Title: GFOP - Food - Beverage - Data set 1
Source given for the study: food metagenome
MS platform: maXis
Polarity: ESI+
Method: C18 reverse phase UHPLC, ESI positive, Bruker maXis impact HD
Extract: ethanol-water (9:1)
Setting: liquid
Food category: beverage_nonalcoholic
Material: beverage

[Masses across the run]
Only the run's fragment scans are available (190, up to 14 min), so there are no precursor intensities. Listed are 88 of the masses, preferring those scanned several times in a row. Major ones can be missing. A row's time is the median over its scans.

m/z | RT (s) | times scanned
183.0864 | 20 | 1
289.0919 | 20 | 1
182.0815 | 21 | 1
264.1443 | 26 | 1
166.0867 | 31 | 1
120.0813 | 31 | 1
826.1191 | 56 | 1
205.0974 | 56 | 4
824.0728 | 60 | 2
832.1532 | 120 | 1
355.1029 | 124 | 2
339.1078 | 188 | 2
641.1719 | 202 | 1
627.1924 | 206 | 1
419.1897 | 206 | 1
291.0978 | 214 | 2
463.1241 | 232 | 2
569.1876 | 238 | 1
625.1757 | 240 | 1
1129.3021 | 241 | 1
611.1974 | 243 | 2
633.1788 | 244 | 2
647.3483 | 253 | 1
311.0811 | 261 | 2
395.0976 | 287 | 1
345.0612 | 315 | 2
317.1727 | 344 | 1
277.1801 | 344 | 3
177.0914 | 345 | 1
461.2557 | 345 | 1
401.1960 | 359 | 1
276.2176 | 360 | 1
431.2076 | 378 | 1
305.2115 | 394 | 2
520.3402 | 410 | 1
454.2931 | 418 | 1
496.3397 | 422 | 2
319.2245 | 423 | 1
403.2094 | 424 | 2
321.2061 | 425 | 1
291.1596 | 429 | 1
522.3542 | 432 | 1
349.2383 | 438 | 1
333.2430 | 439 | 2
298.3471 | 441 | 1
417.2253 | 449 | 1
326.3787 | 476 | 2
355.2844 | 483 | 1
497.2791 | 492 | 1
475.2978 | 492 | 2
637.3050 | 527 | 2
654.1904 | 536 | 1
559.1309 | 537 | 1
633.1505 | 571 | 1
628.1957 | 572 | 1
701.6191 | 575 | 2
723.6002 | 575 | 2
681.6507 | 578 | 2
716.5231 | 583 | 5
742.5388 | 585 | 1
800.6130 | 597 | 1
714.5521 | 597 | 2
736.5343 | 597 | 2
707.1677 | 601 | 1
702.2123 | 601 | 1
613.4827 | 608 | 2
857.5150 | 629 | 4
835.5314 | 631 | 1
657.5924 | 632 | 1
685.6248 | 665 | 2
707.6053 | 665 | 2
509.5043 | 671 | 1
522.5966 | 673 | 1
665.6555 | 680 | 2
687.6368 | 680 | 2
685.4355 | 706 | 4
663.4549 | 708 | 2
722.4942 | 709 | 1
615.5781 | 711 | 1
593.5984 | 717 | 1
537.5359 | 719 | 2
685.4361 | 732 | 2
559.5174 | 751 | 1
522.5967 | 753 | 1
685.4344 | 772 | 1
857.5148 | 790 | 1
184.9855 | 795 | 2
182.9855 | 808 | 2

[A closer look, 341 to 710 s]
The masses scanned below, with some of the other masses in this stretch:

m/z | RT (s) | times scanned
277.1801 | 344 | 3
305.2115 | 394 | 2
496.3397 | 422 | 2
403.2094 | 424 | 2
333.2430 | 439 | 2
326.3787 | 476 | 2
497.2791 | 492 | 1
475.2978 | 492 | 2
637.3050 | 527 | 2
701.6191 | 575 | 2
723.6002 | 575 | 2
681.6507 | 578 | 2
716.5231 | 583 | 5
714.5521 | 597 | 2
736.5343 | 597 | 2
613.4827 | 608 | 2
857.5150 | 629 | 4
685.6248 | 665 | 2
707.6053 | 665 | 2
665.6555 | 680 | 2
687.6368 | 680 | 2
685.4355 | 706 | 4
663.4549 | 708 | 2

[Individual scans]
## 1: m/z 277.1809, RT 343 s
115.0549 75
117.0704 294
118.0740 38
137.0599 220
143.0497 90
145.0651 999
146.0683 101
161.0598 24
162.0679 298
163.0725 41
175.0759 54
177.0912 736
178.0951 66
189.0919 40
6-Gingerol, C17H26O4, [M+H-H2O]+, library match (level 2). SMILES c1(OC)cc(CCC(=O)CC(O)CCCCC)ccc1O.
Peak assignments: 115.0549 = C9H7+ (loss of C8H18O3) | 117.0704 = C9H9+ (loss of C8H16O3) | 137.0599 = C8H9O2+ (loss of C9H16O) | 143.0497 = C10H7O+ | 145.0651 = C10H9O+ (loss of C7H16O2) | 161.0598 = C10H9O2+ (loss of C7H16O) | 162.0679 = C10H10O2+• | 175.0759 = C11H11O2+ (loss of C6H14O) | 177.0912 = C11H13O2+ (loss of C6H12O) | 189.0919 = C12H13O2+ (loss of C5H12O)

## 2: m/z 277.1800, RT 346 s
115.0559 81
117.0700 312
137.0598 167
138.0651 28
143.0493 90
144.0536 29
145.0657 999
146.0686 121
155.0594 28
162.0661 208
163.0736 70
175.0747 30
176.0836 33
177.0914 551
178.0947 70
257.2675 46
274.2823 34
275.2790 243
Level 2: 6-Gingerol | C17H26O4 | [M+H-H2O]+ | CCCCCC(O)CC(=O)CCc1ccc(O)c(OC)c1. Belongs to Phenols.
Peak assignments: 117.0700 = C9H9+ (loss of C8H16O3) | 137.0598 = C8H9O2+ (loss of C9H16O) | 143.0493 = C10H7O+ | 145.0657 = C10H9O+ (loss of C7H16O2) | 177.0914 = C11H13O2+ (loss of C6H12O)

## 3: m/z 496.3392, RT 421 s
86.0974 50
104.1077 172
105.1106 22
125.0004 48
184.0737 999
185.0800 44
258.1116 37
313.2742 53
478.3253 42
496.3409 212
lysophosphatidylcholine; LPC 16:0; C24H50NO7P; [M+H]+.
Peak assignments: 86.0974 = C5H12N+ | 104.1077 = C5H14NO+ | 125.0004 = C2H6O4P+ | 184.0737 = C5H15NO4P+ | 313.2742 = C19H37O3+ (loss of C5H14NO4P) | 496.3409 = C24H51NO7P+ precursor

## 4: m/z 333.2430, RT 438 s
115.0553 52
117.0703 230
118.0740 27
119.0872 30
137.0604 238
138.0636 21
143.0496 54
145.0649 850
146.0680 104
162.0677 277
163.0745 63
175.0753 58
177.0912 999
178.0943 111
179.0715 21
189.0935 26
Ion formula C21H33O3+; adduct and structure open. Likely class: Phenols.
Peak assignments: 115.0553 = C9H7+ | 117.0703 = C9H9+ | 137.0604 = C8H9O2+ (loss of C13H24O) | 143.0496 = C10H7O+ | 145.0649 = C10H9O+ (loss of C11H24O2) | 162.0677 = C10H10O2+• | 175.0753 = C11H11O2+ (loss of C10H22O) | 177.0912 = C11H13O2+ (loss of C10H20O)

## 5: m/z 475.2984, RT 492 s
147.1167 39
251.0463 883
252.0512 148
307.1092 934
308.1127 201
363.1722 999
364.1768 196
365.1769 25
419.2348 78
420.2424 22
C28H44O4P+; most likely C28H43O4P as [M+H]+. No structure assigned. Likely class: Organic phosphoric acids and derivatives.
Peak assignments: 307.1092 = C16H20O4P+ (loss of C12H24) | 363.1722 = C20H28O4P+ (loss of C8H16) | 419.2348 = C24H36O4P+ (loss of C4H8)

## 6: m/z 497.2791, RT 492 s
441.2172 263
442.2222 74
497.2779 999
Comes out with scan 5, and together they fit one molecule, C28H43O4P, as [M+H]+ there and [M+Na]+ here. Tentatively bis(2,4-ditert-butylphenyl) hydrogen phosphate, CC(C)(C)c1ccc(OP(=O)(O)Oc2ccc(C(C)(C)C)cc2C(C)(C)C)c(C(C)(C)C)c1 (C28H43O4P, [M+Na]+). Likely class: Organic phosphoric acids and derivatives. This ion alone may not settle the call.
Peak assignments: 441.2172 = C24H35NaO4P+ (loss of C4H8) | 497.2779 = C28H43NaO4P+ precursor

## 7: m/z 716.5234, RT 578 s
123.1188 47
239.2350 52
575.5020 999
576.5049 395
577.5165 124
[M+H]+ of PE 34:2, C39H74NO8P (rule-based lipid annotation). Sum composition; the individual chains are not resolved.

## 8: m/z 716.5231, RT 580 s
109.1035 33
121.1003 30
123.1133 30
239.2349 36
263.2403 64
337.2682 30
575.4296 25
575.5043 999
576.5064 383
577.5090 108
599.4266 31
PE 34:2, C39H74NO8P, [M+H]+; phosphatidylethanolamine by its class-specific fragments. Only the total of carbons and double bonds is known.
Peak assignments: 575.5043 = C37H67O4+ (loss of C2H8NO4P)

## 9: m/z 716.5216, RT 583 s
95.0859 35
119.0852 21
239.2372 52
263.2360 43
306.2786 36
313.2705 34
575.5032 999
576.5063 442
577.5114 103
Fragments are those of a phosphatidylethanolamine. Mass fits PE 34:2, C39H74NO8P, as [M+H]+.
Peak assignments: 239.2372 = C16H31O+ | 575.5032 = C37H67O4+ (loss of C2H8NO4P)

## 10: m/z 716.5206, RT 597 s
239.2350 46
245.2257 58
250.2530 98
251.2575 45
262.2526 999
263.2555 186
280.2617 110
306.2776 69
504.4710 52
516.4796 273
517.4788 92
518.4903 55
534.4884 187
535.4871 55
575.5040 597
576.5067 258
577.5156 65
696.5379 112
PE 34:2, C39H74NO8P, [M+H]+; phosphatidylethanolamine by its class-specific fragments.
Peak assignments: 250.2530 = C17H32N+ | 262.2526 = C18H32N+ | 516.4796 = C34H62NO2+ | 517.4788 = C38H61+ | 534.4884 = C34H64NO3+ (loss of C5H11O5P) | 575.5040 = C37H67O4+ (loss of C2H8NO4P)

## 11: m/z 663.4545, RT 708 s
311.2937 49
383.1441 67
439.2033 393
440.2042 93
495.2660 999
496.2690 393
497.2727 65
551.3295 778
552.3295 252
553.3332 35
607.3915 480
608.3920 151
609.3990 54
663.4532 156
Tris(2,4-di-tert-butylphenyl)phosphate, C42H63O4P, [M+H]+, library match (level 2). SMILES CC(C)(C)c1ccc(OP(=O)(Oc2ccc(C(C)(C)C)cc2C(C)(C)C)Oc2ccc(C(C)(C)C)cc2C(C)(C)C)c(C(C)(C)C)c1. Class: Organic acids and derivatives > Organic phosphoric acids and derivatives.
Peak assignments: 439.2033 = C26H32O4P+ | 495.2660 = C30H40O4P+ (loss of C12H24) | 551.3295 = C34H48O4P+ (loss of C8H16) | 607.3915 = C38H56O4P+ (loss of C4H8) | 663.4532 = C42H64O4P+ precursor

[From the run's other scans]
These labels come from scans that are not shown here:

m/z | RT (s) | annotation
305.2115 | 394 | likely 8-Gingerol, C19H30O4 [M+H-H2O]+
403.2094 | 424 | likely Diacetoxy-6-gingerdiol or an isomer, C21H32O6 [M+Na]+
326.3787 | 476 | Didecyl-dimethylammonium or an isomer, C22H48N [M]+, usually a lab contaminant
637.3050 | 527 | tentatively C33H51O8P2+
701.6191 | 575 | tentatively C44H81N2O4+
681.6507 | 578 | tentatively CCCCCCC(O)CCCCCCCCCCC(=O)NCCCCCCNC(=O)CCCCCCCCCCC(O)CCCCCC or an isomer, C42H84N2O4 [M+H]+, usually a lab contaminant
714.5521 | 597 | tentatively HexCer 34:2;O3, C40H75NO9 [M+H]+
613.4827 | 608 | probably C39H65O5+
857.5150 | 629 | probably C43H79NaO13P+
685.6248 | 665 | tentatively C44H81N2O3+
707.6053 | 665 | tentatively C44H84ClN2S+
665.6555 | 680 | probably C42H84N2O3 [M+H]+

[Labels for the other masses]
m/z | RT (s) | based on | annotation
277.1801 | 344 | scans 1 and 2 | putatively 6-Gingerol, C17H26O4 [M+H-H2O]+
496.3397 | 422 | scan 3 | LPC 16:0, C24H50NO7P [M+H]+
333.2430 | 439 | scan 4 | C21H33O3+
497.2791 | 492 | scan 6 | tentatively bis(2,4-ditert-butylphenyl) hydrogen phosphate, C28H43O4P [M+Na]+, usually a lab contaminant
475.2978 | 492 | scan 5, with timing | probably [M+H]+ of the molecule that gives 497.2791 (C28H43O4P), usually a lab contaminant
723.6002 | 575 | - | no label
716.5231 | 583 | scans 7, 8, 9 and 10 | PE 34:2, C39H74NO8P [M+H]+
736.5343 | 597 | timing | probably [M+Na]+ of the molecule that gives 714.5521 (tentatively HexCer 34:2;O3)
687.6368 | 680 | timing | probably [M+Na]+ of the molecule that gives 665.6555 (C42H84N2O3)
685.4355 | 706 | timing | probably [M+Na]+ of the molecule that gives 663.4549 (putatively Tris(2,4-di-tert-butylphenyl)phosphate), usually a lab contaminant
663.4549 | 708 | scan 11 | putatively Tris(2,4-di-tert-butylphenyl)phosphate, C42H63O4P [M+H]+, usually a lab contaminant

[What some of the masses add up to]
- At 492 s, 2 masses probably come from one molecule, tentatively bis(2,4-ditert-butylphenyl) hydrogen phosphate (C28H43O4P), usually a lab contaminant: 497.2791 [M+Na]+ and 475.2978 [M+H]+.
- At 597 s, 2 masses probably come from one molecule, tentatively HexCer 34:2;O3 (C40H75NO9): 714.5521 [M+H]+ and 736.5343 [M+Na]+.
- At 680 s, 2 masses probably come from one molecule, C42H84N2O3: 665.6555 [M+H]+ and 687.6368 [M+Na]+.
- At 708 s, 2 masses probably come from one molecule, putatively Tris(2,4-di-tert-butylphenyl)phosphate (C42H63O4P), usually a lab contaminant: 663.4549 [M+H]+ and 685.4355 [M+Na]+.